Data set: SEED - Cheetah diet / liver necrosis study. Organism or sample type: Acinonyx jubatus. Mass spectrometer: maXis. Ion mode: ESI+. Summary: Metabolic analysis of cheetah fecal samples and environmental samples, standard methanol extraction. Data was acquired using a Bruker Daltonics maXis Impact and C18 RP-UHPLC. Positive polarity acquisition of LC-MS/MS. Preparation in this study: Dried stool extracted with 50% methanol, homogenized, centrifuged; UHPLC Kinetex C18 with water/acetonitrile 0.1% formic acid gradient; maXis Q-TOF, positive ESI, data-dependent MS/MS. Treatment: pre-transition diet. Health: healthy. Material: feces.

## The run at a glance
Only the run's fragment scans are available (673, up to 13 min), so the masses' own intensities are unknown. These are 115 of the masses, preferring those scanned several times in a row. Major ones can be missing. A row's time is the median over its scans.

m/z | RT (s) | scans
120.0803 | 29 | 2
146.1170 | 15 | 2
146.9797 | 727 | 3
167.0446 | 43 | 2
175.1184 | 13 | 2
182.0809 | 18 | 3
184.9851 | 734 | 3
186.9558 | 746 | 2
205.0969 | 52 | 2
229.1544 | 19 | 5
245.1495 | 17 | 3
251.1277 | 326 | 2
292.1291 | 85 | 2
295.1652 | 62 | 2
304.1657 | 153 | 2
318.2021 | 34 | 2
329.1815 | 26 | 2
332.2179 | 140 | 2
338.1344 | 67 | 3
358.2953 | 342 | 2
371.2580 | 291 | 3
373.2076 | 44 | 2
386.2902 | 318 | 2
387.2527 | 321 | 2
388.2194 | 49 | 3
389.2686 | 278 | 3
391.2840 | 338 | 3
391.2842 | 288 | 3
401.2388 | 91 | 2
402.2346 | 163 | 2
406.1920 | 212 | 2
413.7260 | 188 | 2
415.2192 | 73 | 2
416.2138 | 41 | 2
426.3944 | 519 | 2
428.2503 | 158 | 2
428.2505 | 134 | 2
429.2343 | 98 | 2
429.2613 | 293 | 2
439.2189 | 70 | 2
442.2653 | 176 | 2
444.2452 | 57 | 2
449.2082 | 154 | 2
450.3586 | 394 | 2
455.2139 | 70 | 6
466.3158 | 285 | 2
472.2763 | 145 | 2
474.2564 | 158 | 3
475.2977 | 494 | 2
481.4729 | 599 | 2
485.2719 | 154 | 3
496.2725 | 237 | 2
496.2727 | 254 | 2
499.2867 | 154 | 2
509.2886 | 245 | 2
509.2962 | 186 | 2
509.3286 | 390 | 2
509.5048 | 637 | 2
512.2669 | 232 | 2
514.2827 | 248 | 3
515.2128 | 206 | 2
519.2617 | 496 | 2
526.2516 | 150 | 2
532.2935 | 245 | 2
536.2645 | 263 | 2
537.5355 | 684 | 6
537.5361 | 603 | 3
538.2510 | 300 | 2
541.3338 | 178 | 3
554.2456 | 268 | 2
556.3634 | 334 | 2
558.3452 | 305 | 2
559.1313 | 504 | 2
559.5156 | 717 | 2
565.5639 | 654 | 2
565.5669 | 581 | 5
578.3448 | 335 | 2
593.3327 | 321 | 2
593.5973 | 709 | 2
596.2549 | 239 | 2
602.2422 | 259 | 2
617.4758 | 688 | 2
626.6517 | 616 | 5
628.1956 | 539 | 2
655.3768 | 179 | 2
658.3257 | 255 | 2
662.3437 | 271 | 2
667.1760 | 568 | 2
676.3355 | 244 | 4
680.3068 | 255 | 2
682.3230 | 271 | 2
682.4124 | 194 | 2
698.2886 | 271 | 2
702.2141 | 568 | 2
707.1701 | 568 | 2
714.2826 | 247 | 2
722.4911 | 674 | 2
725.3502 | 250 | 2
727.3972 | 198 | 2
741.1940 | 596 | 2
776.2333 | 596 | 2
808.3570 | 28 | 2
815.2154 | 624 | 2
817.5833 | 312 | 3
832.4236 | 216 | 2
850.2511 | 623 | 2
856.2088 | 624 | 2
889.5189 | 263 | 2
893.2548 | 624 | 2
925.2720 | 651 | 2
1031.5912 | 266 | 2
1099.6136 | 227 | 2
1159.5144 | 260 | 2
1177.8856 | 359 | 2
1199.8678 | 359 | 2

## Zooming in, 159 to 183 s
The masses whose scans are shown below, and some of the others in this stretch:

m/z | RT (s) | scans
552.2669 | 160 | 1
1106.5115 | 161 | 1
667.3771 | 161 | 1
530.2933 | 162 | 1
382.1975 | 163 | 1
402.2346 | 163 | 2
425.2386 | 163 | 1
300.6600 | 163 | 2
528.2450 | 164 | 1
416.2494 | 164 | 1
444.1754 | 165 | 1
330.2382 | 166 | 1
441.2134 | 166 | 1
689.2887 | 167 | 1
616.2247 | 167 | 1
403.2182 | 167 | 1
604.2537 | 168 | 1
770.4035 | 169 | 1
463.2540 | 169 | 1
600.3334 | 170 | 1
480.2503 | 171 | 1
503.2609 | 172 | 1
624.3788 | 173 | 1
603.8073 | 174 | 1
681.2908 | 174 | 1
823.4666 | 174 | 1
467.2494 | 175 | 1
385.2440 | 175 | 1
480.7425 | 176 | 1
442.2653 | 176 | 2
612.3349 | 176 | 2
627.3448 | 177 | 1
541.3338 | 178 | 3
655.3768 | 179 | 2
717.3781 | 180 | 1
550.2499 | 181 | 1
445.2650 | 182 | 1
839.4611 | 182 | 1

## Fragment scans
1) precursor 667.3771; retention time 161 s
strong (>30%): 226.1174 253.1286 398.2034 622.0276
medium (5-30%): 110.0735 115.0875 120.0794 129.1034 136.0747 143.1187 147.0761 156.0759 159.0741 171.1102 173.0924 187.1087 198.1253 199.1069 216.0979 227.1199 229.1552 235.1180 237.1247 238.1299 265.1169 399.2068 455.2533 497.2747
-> Low-mass fragments fit 156.0759 C6H10N3O2+, 147.0761 C5H11N2O3+.

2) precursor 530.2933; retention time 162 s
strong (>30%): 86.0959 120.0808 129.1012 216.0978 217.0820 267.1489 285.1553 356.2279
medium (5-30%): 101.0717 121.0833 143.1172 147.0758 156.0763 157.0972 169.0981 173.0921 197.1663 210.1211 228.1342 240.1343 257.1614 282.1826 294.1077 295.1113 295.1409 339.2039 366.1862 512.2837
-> Low-mass fragments fit 156.0763 C6H10N3O2+, 147.0758 C5H11N2O3+, 120.0808 C8H10N+, 86.0959 C5H12N+. Possible markers: 120.0808 (phenylalanine immonium), 86.0959 (leucine or isoleucine immonium). Ranked ion formulas (unconfirmed): C22H40N7O8+, score 0.10.

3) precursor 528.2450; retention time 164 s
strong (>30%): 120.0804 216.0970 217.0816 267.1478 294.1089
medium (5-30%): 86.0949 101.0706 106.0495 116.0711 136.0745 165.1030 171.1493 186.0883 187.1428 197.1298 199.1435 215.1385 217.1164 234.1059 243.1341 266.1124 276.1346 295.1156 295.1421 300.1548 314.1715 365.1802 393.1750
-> C26H34N5O7+; most likely C26H33N5O7 as [M+H]+. No structure assigned. Estimated probability 0.96. Likely class: Polypeptides.
Assigned peaks: m/z 101.0706 C4H9N2O+; m/z 106.0495 C3H8NO3+; m/z 116.0711 C5H10NO2+; m/z 120.0804 C8H10N+; m/z 136.0745 C8H10NO+; m/z 171.1493 C9H19N2O+; m/z 187.1428 C9H19N2O2+; m/z 199.1435 C10H19N2O2+; m/z 215.1385 C10H19N2O3+; m/z 216.0970 C8H14N3O4+; m/z 217.0816 C8H13N2O5+; m/z 243.1341 C11H19N2O4+; m/z 266.1124 C12H16N3O4+; m/z 267.1478 C17H19N2O+; m/z 300.1548 C13H22N3O5+; m/z 365.1802 C17H25N4O5+; m/z 393.1750 C18H25N4O6+
Candidates for C26H33N5O7 [M+H]+, with the chance of each: NC(=O)CCC(NC(=O)C(Cc1ccccc1)NC(=O)C(N)Cc1ccccc1)C(=O)NC(CO)C(=O)O (in silico) 22%; something else 78%

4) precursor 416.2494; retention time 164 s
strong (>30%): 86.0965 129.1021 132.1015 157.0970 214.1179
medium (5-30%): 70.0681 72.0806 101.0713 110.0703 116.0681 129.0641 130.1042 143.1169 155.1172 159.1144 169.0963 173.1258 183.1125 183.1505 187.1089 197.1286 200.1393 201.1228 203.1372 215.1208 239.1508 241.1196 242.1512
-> Low-mass fragments fit 157.0970 C7H13N2O2+, 132.1015 C6H14NO2+, 129.1021 C6H13N2O+, 110.0703 C5H8N3+, 101.0713 C4H9N2O+, 86.0965 C5H12N+, 72.0806 C4H10N+. Possible markers: 86.0965 (leucine or isoleucine immonium). Ranked ion formulas (unconfirmed): C18H34N5O6+, score 0.15.

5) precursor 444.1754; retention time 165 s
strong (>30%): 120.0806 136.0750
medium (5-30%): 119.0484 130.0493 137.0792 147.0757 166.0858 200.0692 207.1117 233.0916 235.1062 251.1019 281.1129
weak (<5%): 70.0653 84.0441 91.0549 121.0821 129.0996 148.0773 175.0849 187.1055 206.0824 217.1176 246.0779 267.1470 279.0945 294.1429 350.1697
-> [M+H]+ of C22H25N3O7; probably Tyr-Asp-Phe, NC(Cc1ccc(O)cc1)C(=O)NC(CC(=O)O)C(=O)NC(Cc1ccccc1)C(=O)O or a near isomer. Estimated probability 0.71.
Assigned peaks: m/z 91.0549 C7H7+; m/z 119.0484 C8H7O+; m/z 120.0806 C8H10N+; m/z 130.0493 C5H8NO3+; m/z 136.0750 C8H10NO+; m/z 147.0757 C5H11N2O3+; m/z 166.0858 C9H12NO2+; m/z 200.0692 C12H10NO2+; m/z 207.1117 C11H15N2O2+; m/z 233.0916 C12H13N2O3+; m/z 235.1062 C12H15N2O3+; m/z 251.1019 C12H15N2O4+; m/z 281.1129 C13H17N2O5+

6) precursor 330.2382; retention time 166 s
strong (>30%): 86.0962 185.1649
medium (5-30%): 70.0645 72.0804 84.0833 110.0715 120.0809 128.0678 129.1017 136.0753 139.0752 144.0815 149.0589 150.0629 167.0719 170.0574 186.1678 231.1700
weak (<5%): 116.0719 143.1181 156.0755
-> C16H32N3O4+; most likely C16H31N3O4 as [M+H]+. No structure assigned. Estimated probability 0.94.
Assigned peaks: m/z 70.0645 C4H8N+; m/z 72.0804 C4H10N+; m/z 86.0962 C5H12N+; m/z 110.0715 C5H8N3+; m/z 120.0809 C8H10N+; m/z 129.1017 C6H13N2O+; m/z 136.0753 C8H10NO+; m/z 139.0752 C8H11O2+; m/z 143.1181 C7H15N2O+; m/z 149.0589 C9H9O2+; m/z 156.0755 C6H10N3O2+; m/z 167.0719 C12H9N+•; m/z 185.1649 C10H21N2O+; m/z 231.1700 C11H23N2O3+ (loss of C5H9NO)
Candidates for C16H31N3O4 [M+H]+, with the chance of each: Leu-Val-Val, CC(C)CC(N)C(=O)NC(C(=O)NC(C(=O)O)C(C)C)C(C)C 11%; Ile-Val-Val, CCC(C)C(N)C(=O)NC(C(=O)NC(C(=O)O)C(C)C)C(C)C 5%; Val-Ile-Val, CCC(C)C(NC(=O)C(N)C(C)C)C(=O)NC(C(=O)O)C(C)C 5%; Val-Leu-Val, CC(C)CC(NC(=O)C(N)C(C)C)C(=O)NC(C(=O)O)C(C)C 3%; something else 76%

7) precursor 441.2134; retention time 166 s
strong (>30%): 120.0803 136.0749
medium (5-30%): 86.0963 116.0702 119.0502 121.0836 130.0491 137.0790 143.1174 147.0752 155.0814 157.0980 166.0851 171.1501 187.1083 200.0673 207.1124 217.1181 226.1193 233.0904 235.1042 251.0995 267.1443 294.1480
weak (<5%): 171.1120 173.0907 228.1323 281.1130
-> C23H29N4O5+; most likely C23H28N4O5 as [M+H]+. No structure assigned. Estimated probability 0.79.
Assigned peaks: m/z 86.0963 C5H12N+; m/z 116.0702 C5H10NO2+; m/z 120.0803 C8H10N+; m/z 130.0491 C5H8NO3+; m/z 136.0749 C8H10NO+; m/z 143.1174 C7H15N2O+; m/z 147.0752 C5H11N2O3+; m/z 155.0814 C7H11N2O2+; m/z 166.0851 C9H12NO2+; m/z 171.1120 C8H15N2O2+; m/z 173.0907 C7H13N2O3+; m/z 207.1124 C11H15N2O2+; m/z 217.1181 C9H17N2O4+; m/z 233.0904 C12H13N2O3+; m/z 267.1443 C12H19N4O3+; m/z 281.1130 C13H17N2O5+; m/z 294.1480 C19H20NO2+
Candidates for C23H28N4O5 [M+H]+, with the chance of each: CC(C=O)NC(=O)C(Cc1ccccc1)NC(=O)CNC(=O)C(N)Cc1ccc(O)cc1 13%; Phe-Phe-Gln, NC(=O)CCC(NC(=O)C(Cc1ccccc1)NC(=O)C(N)Cc1ccccc1)C(=O)O 7%; CC(NC(=O)C(N)Cc1ccc(O)cc1)C(=O)NCC(=O)NC(C=O)Cc1ccccc1 4%; something else 76%

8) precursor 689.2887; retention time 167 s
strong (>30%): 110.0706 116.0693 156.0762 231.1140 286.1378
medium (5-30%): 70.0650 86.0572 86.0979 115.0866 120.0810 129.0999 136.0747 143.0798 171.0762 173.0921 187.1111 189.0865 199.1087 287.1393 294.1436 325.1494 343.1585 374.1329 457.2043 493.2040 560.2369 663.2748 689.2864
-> Low-mass fragments fit 156.0762 C6H10N3O2+, 120.0810 C8H10N+, 115.0866 C5H11N2O+, 110.0706 C5H8N3+, 70.0650 C4H8N+. Possible markers: 110.0706 (histidine immonium).

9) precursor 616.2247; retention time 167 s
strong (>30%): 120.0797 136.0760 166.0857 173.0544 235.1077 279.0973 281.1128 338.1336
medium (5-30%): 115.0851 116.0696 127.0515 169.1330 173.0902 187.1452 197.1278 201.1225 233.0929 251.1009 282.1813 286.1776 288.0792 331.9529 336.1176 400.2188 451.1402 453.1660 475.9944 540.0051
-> Tentative composition C28H34N5O11+. Estimated probability 0.56.
Assigned peaks: m/z 116.0696 C5H10NO2+; m/z 120.0797 C8H10N+; m/z 136.0760 C8H10NO+; m/z 166.0857 C9H12NO2+; m/z 169.1330 C9H17N2O+; m/z 173.0544 C6H9N2O4+; m/z 197.1278 C10H17N2O2+; m/z 201.1225 C9H17N2O3+; m/z 233.0929 C15H11N3+•; m/z 235.1077 C12H15N2O3+; m/z 251.1009 C12H15N2O4+; m/z 279.0973 C13H15N2O5+; m/z 281.1128 C13H17N2O5+; m/z 282.1813 C14H24N3O3+; m/z 336.1176 C15H18N3O6+; m/z 338.1336 C15H20N3O6+; m/z 451.1402 C26H19N4O4+; m/z 453.1660 C24H25N2O7+
Candidates for C28H33N5O11 [M+H]+, with the chance of each: NC(Cc1ccc(O)cc1)C(=O)NC(CC(=O)O)C(=O)NCC(=O)NC(CC(=O)O)C(=O)NC(Cc1ccccc1)C(=O)O (in silico) 9%; NC(Cc1ccccc1)C(=O)NC(Cc1ccc(O)cc1)C(=O)NC(CC(=O)O)C(=O)NCC(=O)NC(CC(=O)O)C(=O)O (in silico) 3%; something else 88%

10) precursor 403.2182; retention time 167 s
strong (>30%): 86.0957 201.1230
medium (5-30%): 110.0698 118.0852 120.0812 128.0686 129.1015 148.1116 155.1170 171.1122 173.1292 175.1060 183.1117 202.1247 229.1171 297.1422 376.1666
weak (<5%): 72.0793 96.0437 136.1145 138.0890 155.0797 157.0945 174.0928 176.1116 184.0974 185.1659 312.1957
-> C17H31N4O7+; most likely C17H30N4O7 as [M+H]+. No structure assigned. Estimated probability 0.96.
Assigned peaks: m/z 86.0957 C5H12N+; m/z 96.0437 C5H6NO+; m/z 118.0852 C5H12NO2+; m/z 120.0812 C8H10N+; m/z 129.1015 C6H13N2O+; m/z 148.1116 C10H14N+; m/z 155.1170 C8H15N2O+; m/z 171.1122 C8H15N2O2+; m/z 183.1117 C9H15N2O2+; m/z 201.1230 C9H17N2O3+; m/z 229.1171 C10H17N2O4+; m/z 297.1422 C14H21N2O5+
Candidates for C17H30N4O7 [M+H]+, with the chance of each: CC(C)CC(NC(=O)C(N)CC(=O)O)C(=O)NCC(=O)NC(C(=O)O)C(C)C (in silico) 5%; CCC(C)C(NC(=O)C(N)CC(=O)O)C(=O)NCC(=O)NC(C(=O)O)C(C)C (in silico) 5%; something else 90%

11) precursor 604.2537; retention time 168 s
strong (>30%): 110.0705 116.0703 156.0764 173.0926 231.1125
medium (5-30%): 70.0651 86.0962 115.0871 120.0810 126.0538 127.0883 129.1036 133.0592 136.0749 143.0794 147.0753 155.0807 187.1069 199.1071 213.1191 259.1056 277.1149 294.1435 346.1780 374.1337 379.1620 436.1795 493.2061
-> Low-mass fragments fit 156.0764 C6H10N3O2+, 147.0753 C5H11N2O3+, 120.0810 C8H10N+, 116.0703 C5H10NO2+, 110.0705 C5H8N3+, 86.0962 C5H12N+, 70.0651 C4H8N+. Possible markers: 120.0810 (phenylalanine immonium), 110.0705 (histidine immonium), 70.0651 (proline immonium).

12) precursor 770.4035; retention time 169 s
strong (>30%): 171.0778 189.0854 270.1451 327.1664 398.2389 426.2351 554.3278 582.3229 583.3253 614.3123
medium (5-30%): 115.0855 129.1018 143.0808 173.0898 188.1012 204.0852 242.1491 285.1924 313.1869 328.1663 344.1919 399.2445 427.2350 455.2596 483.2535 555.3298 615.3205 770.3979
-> Low-mass fragments fit 143.0808 C6H11N2O2+, 129.1018 C6H13N2O+, 115.0855 C5H11N2O+.

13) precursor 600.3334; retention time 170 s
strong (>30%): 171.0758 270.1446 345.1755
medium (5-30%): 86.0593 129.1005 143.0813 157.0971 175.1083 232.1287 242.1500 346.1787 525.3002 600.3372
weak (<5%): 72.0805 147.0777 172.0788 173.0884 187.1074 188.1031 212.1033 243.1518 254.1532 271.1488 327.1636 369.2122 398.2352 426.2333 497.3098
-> C26H46N7O9+; most likely C26H45N7O9 as [M+H]+. No structure assigned. Estimated probability 0.79.
Assigned peaks: m/z 86.0593 C4H8NO+; m/z 143.0813 C6H11N2O2+; m/z 157.0971 C7H13N2O2+; m/z 171.0758 C7H11N2O3+; m/z 242.1500 C11H20N3O3+; m/z 345.1755 C14H25N4O6+; m/z 426.2333 C19H32N5O6+; m/z 525.3002 C24H41N6O7+ (loss of C2H5NO2); m/z 600.3372 C26H46N7O9+ precursor

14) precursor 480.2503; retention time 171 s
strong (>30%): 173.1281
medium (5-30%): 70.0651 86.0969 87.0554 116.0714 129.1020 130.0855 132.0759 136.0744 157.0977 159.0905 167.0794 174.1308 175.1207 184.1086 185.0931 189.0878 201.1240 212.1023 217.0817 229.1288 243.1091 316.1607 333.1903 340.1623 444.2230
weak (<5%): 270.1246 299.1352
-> Low-mass fragments fit 173.1281 C8H17N2O2+, 159.0905 C10H11N2+, 129.1020 C6H13N2O+, 87.0554 C3H7N2O+, 86.0969 C5H12N+, 70.0651 C4H8N+. Possible markers: 86.0969 (leucine or isoleucine immonium). Ranked ion formulas (unconfirmed): C22H39N3NaO5S+, score 0.09.

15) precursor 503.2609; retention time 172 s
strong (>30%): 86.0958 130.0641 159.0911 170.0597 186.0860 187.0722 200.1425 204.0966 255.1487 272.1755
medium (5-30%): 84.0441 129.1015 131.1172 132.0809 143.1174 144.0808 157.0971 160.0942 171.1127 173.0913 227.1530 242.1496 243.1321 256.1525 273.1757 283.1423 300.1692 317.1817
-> C24H35N6O6+; most likely C24H34N6O6 as [M+H]+. No structure assigned. Estimated probability 0.99.
Assigned peaks: m/z 84.0441 C4H6NO+; m/z 86.0958 C5H12N+; m/z 129.1015 C6H13N2O+; m/z 130.0641 C9H8N+; m/z 131.1172 C6H15N2O+; m/z 132.0809 C9H10N+; m/z 143.1174 C7H15N2O+; m/z 144.0808 C10H10N+; m/z 157.0971 C7H13N2O2+; m/z 159.0911 C10H11N2+; m/z 170.0597 C11H8NO+; m/z 171.1127 C8H15N2O2+; m/z 173.0913 C7H13N2O3+; m/z 186.0860 C7H12N3O3+; m/z 187.0722 C8H7N6+; m/z 200.1425 C14H18N+; m/z 204.0966 C7H14N3O4+; m/z 227.1530 C15H19N2+; m/z 242.1496 C11H20N3O3+; m/z 255.1487 C16H19N2O+; m/z 272.1755 C16H22N3O+; m/z 283.1423 C17H19N2O2+; m/z 300.1692 C17H22N3O2+; m/z 317.1817 C13H25N4O5+
Candidates for C24H34N6O6 [M+H]+, with the chance of each: CC(C)CC(NC(=O)C(N)Cc1c[nH]c2ccccc12)C(=O)NC(CCC(N)=O)C(=O)NCC(=O)O (in silico) 14%; CCC(C)C(NC(=O)C(N)Cc1c[nH]c2ccccc12)C(=O)NC(CCC(N)=O)C(=O)NCC(=O)O (in silico) 5%; something else 81%

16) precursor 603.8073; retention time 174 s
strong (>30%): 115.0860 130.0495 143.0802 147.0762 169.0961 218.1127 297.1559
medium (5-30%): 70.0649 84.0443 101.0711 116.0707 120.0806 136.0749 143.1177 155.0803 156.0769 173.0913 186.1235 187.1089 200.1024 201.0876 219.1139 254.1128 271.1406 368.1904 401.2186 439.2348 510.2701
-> Low-mass fragments fit 173.0913 C7H13N2O3+, 147.0762 C5H11N2O3+, 143.1177 C7H15N2O+, 130.0495 C5H8NO3+, 120.0806 C8H10N+, 116.0707 C5H10NO2+, 115.0860 C5H11N2O+, 101.0711 C4H9N2O+, 84.0443 C4H6NO+, 70.0649 C4H8N+. Possible markers: 70.0649 (proline immonium).

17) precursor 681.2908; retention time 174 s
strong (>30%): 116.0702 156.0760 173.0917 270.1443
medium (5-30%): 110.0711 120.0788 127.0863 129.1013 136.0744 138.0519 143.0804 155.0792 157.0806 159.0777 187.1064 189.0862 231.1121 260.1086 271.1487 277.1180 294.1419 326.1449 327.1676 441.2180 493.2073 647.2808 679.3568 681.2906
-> Low-mass fragments fit 173.0917 C7H13N2O3+, 156.0760 C6H10N3O2+, 143.0804 C6H11N2O2+, 127.0863 C6H11N2O+, 116.0702 C5H10NO2+.

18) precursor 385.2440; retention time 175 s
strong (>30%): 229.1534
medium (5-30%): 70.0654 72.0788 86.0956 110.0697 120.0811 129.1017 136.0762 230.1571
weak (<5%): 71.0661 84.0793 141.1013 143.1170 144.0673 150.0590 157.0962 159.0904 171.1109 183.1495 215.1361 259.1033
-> C18H33N4O5+; most likely C18H32N4O5 as [M+H]+. No structure assigned. Estimated probability 0.97.
Assigned peaks: m/z 70.0654 C4H8N+; m/z 86.0956 C5H12N+; m/z 120.0811 C8H10N+; m/z 129.1017 C6H13N2O+; m/z 136.0762 C8H10NO+; m/z 159.0904 C10H11N2+; m/z 229.1534 C11H21N2O3+
Candidates for C18H32N4O5 [M+H]+, with the chance of each: CCC(C)C(NC(=O)C1CCCN1C(=O)C(NC(=O)CN)C(C)C)C(=O)O (in silico) 12%; CC(C)CC(NC(=O)C1CCCN1C(=O)C(NC(=O)CN)C(C)C)C(=O)O (in silico) 5%; something else 83%

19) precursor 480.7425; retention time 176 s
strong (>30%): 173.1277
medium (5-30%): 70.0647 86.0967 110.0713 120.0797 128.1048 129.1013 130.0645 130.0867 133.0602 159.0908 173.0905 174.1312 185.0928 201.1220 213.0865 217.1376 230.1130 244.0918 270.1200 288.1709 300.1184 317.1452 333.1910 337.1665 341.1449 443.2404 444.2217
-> Low-mass fragments fit 159.0908 C10H11N2+, 130.0645 C9H8N+, 120.0797 C8H10N+, 86.0967 C5H12N+, 70.0647 C4H8N+. Possible markers: 86.0967 (leucine or isoleucine immonium).

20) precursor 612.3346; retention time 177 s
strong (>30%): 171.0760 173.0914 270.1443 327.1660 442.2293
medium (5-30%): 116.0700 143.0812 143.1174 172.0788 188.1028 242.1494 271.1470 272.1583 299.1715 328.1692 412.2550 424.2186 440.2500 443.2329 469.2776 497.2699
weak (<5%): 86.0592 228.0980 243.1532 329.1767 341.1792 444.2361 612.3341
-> Tentative composition C27H46N7O9+. Estimated probability 0.69.
Assigned peaks: m/z 116.0700 C5H10NO2+; m/z 143.0812 C6H11N2O2+; m/z 143.1174 C7H15N2O+; m/z 171.0760 C7H11N2O3+; m/z 173.0914 C7H13N2O3+; m/z 188.1028 C7H14N3O3+; m/z 242.1494 C11H20N3O3+; m/z 327.1660 C14H23N4O5+; m/z 412.2550 C19H34N5O5+; m/z 424.2186 C19H30N5O6+; m/z 440.2500 C20H34N5O6+; m/z 442.2293 C19H32N5O7+; m/z 497.2699 C22H37N6O7+; m/z 612.3341 C27H46N7O9+ precursor

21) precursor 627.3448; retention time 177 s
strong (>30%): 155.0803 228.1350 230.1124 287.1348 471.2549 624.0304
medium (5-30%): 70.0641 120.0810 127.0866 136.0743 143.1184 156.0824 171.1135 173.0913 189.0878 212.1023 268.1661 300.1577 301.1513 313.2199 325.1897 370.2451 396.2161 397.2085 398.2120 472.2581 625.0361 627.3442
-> Low-mass fragments fit 173.0913 C7H13N2O3+, 127.0866 C6H11N2O+, 120.0810 C8H10N+, 70.0641 C4H8N+. Possible markers: 120.0810 (phenylalanine immonium).

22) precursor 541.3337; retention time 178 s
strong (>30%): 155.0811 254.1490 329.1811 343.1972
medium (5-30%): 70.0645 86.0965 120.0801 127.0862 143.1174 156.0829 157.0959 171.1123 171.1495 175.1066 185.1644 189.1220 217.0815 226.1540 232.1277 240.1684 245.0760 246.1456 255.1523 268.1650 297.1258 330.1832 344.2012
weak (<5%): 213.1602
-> C25H45N6O7+; most likely C25H44N6O7 as [M+H]+. No structure assigned. Estimated probability 0.93. Likely class: Polypeptides.
Assigned peaks: m/z 70.0645 C4H8N+; m/z 86.0965 C5H12N+; m/z 120.0801 C8H10N+; m/z 127.0862 C6H11N2O+; m/z 143.1174 C7H15N2O+; m/z 155.0811 C7H11N2O2+; m/z 157.0959 C7H13N2O2+; m/z 171.1123 C8H15N2O2+; m/z 171.1495 C9H19N2O+; m/z 175.1066 C7H15N2O3+; m/z 185.1644 C10H21N2O+; m/z 189.1220 C8H17N2O3+; m/z 213.1602 C11H21N2O2+; m/z 226.1540 C11H20N3O2+; m/z 232.1277 C9H18N3O4+; m/z 245.0760 C9H13N2O6+; m/z 254.1490 C12H20N3O3+; m/z 268.1650 C13H22N3O3+; m/z 329.1811 C14H25N4O5+; m/z 343.1972 C15H27N4O5+
Candidates for C25H44N6O7 [M+H]+, with the chance of each: CC(C)CC(NC(=O)C(N)C(C)C)C(=O)N1CCCC1C(=O)NCC(=O)NC(C(=O)NCC(=O)O)C(C)C 25%; something else 75%

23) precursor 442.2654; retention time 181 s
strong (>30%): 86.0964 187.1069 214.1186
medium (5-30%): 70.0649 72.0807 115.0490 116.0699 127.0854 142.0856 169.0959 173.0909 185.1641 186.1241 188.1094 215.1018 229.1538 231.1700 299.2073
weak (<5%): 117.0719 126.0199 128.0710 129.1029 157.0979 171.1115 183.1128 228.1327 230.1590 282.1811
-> C20H36N5O6+; most likely C20H35N5O6 as [M+H]+. No structure assigned. Estimated probability 0.84.
Assigned peaks: m/z 70.0649 C4H8N+; m/z 72.0807 C4H10N+; m/z 86.0964 C5H12N+; m/z 115.0490 C4H7N2O2+; m/z 116.0699 C5H10NO2+; m/z 127.0854 C6H11N2O+; m/z 142.0856 C7H12NO2+; m/z 169.0959 C8H13N2O2+; m/z 173.0909 C7H13N2O3+; m/z 185.1641 C10H21N2O+; m/z 187.1069 C8H15N2O3+; m/z 214.1186 C9H16N3O3+; m/z 215.1018 C9H15N2O4+; m/z 229.1538 C11H21N2O3+; m/z 231.1700 C11H23N2O3+; m/z 282.1811 C14H24N3O3+; m/z 299.2073 C14H27N4O3+

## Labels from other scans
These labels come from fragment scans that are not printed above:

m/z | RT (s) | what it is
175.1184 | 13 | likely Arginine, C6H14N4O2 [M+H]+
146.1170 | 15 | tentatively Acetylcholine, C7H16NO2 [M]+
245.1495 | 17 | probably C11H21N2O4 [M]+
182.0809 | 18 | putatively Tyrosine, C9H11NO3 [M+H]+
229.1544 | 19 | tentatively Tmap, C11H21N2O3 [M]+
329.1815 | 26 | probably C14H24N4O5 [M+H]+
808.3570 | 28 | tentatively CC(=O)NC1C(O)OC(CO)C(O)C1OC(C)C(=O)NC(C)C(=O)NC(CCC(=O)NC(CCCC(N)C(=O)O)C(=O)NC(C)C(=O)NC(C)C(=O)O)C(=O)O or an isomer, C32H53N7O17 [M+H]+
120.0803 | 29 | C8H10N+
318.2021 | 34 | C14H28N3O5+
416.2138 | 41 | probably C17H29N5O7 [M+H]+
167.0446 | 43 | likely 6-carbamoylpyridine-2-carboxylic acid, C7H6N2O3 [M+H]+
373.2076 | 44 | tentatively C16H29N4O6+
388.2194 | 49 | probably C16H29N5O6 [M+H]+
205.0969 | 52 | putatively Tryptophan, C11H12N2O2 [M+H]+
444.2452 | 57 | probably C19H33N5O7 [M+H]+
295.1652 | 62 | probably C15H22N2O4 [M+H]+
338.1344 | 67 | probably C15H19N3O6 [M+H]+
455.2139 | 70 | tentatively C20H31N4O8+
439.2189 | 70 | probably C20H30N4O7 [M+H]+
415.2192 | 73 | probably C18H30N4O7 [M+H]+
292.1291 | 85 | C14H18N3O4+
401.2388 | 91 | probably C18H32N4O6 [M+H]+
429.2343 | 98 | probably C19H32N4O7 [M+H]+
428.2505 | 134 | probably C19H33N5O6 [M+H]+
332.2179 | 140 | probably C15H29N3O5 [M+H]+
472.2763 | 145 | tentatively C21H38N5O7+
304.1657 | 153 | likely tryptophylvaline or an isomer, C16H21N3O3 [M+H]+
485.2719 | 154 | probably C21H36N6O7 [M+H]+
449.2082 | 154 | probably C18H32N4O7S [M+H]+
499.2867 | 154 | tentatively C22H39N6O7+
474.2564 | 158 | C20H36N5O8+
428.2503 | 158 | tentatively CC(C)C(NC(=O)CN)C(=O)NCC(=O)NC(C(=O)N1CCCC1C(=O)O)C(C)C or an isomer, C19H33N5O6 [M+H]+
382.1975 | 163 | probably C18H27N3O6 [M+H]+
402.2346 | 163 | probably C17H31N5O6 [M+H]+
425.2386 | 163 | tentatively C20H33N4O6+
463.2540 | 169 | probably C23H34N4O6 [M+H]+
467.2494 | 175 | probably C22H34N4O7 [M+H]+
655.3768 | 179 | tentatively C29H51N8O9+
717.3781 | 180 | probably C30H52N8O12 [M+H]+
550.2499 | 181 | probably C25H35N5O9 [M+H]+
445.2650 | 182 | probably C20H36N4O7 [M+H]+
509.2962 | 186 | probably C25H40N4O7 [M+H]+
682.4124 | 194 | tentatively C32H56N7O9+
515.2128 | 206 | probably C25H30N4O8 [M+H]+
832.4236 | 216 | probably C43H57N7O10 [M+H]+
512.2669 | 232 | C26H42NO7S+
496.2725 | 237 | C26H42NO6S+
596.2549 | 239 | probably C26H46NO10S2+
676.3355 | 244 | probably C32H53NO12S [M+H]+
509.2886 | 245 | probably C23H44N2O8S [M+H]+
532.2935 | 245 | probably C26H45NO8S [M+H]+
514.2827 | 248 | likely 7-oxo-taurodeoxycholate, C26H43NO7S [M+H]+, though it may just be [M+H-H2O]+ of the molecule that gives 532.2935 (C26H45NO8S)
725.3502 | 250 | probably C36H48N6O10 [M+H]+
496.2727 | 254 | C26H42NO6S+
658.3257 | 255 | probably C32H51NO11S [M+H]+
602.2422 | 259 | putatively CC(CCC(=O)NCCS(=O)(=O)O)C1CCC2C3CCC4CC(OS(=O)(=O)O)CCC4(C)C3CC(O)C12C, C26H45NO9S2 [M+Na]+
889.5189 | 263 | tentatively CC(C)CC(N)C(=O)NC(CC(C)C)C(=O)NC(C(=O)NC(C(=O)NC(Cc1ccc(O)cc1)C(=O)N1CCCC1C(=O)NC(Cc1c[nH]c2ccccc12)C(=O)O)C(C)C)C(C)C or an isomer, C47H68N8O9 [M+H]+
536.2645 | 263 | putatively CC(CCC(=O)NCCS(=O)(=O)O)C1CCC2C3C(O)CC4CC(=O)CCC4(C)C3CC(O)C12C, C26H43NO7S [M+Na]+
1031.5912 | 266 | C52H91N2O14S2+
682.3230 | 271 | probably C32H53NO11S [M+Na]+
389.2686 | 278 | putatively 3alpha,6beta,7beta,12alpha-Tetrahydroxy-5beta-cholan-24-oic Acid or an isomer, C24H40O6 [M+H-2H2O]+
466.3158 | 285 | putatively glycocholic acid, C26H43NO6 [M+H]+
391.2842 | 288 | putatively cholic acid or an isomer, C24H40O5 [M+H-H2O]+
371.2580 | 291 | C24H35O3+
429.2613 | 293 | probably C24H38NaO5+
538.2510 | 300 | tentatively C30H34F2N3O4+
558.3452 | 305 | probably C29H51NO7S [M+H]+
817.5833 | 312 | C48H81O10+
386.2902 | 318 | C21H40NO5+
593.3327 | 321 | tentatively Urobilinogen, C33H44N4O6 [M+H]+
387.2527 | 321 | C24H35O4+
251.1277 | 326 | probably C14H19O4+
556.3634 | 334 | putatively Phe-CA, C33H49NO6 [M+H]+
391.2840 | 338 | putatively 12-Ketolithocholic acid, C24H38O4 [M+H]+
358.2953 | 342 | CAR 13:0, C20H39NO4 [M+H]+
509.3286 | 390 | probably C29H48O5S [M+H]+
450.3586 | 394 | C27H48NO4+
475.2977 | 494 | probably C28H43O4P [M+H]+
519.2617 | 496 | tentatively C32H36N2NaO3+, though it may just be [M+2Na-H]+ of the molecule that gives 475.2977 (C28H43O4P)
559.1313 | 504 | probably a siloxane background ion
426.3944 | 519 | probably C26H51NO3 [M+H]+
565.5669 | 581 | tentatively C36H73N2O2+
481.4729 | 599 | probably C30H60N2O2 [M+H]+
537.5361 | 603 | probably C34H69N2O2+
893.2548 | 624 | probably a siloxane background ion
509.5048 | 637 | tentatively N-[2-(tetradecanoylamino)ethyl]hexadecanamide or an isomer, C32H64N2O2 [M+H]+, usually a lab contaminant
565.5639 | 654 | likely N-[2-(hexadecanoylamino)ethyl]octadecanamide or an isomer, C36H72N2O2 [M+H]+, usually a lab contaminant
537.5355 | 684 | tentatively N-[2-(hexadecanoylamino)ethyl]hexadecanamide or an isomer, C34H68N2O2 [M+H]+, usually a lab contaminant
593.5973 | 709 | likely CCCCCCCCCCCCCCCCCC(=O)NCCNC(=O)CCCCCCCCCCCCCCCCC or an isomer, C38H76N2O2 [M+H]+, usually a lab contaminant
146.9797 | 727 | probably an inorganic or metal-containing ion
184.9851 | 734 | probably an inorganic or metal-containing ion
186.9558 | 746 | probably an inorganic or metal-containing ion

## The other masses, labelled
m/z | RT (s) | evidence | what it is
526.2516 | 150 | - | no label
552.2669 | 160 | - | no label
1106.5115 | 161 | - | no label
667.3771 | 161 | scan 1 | no label
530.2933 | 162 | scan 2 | no label
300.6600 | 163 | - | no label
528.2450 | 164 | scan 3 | probably C26H33N5O7 [M+H]+
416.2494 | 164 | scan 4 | no label
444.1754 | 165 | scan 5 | likely Tyr-Asp-Phe or an isomer, C22H25N3O7 [M+H]+
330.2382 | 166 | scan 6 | probably C16H31N3O4 [M+H]+
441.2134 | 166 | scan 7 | probably C23H28N4O5 [M+H]+
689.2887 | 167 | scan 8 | no label
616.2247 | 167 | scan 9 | tentatively C28H34N5O11+
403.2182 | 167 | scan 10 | probably C17H30N4O7 [M+H]+
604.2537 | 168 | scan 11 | no label
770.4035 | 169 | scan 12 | no label
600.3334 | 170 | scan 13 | probably C26H45N7O9 [M+H]+
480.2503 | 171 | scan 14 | no label
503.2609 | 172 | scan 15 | probably C24H34N6O6 [M+H]+
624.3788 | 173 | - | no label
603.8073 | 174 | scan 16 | no label
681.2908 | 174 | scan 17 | no label
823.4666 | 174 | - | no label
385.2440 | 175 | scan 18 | probably C18H32N4O5 [M+H]+
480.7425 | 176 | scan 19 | no label
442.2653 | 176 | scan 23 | probably C20H35N5O6 [M+H]+
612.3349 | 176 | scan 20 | tentatively C27H46N7O9+
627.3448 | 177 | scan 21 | no label
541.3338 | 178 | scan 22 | probably C25H44N6O7 [M+H]+
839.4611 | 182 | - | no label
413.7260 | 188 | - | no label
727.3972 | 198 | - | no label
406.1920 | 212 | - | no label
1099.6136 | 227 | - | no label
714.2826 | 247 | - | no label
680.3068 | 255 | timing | probably [M+Na]+ of the molecule that gives 658.3257 (C32H51NO11S)
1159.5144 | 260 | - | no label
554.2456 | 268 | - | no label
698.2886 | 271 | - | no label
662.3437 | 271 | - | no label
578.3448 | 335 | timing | probably [M+Na]+ of the molecule that gives 556.3634 (putatively Phe-CA)
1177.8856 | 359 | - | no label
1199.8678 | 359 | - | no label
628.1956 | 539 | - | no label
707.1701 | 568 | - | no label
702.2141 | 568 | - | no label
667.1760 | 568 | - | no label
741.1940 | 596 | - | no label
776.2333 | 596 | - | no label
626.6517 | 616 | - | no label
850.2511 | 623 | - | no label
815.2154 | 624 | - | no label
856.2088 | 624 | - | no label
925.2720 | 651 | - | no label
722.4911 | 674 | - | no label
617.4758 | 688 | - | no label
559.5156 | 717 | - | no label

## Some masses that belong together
- At 255 s, 2 masses probably come from one molecule, C32H51NO11S: 658.3257 [M+H]+ and 680.3068 [M+Na]+.
- At 334 s, 2 masses probably come from one molecule, putatively Phe-CA (C33H49NO6): 556.3634 [M+H]+ and 578.3448 [M+Na]+.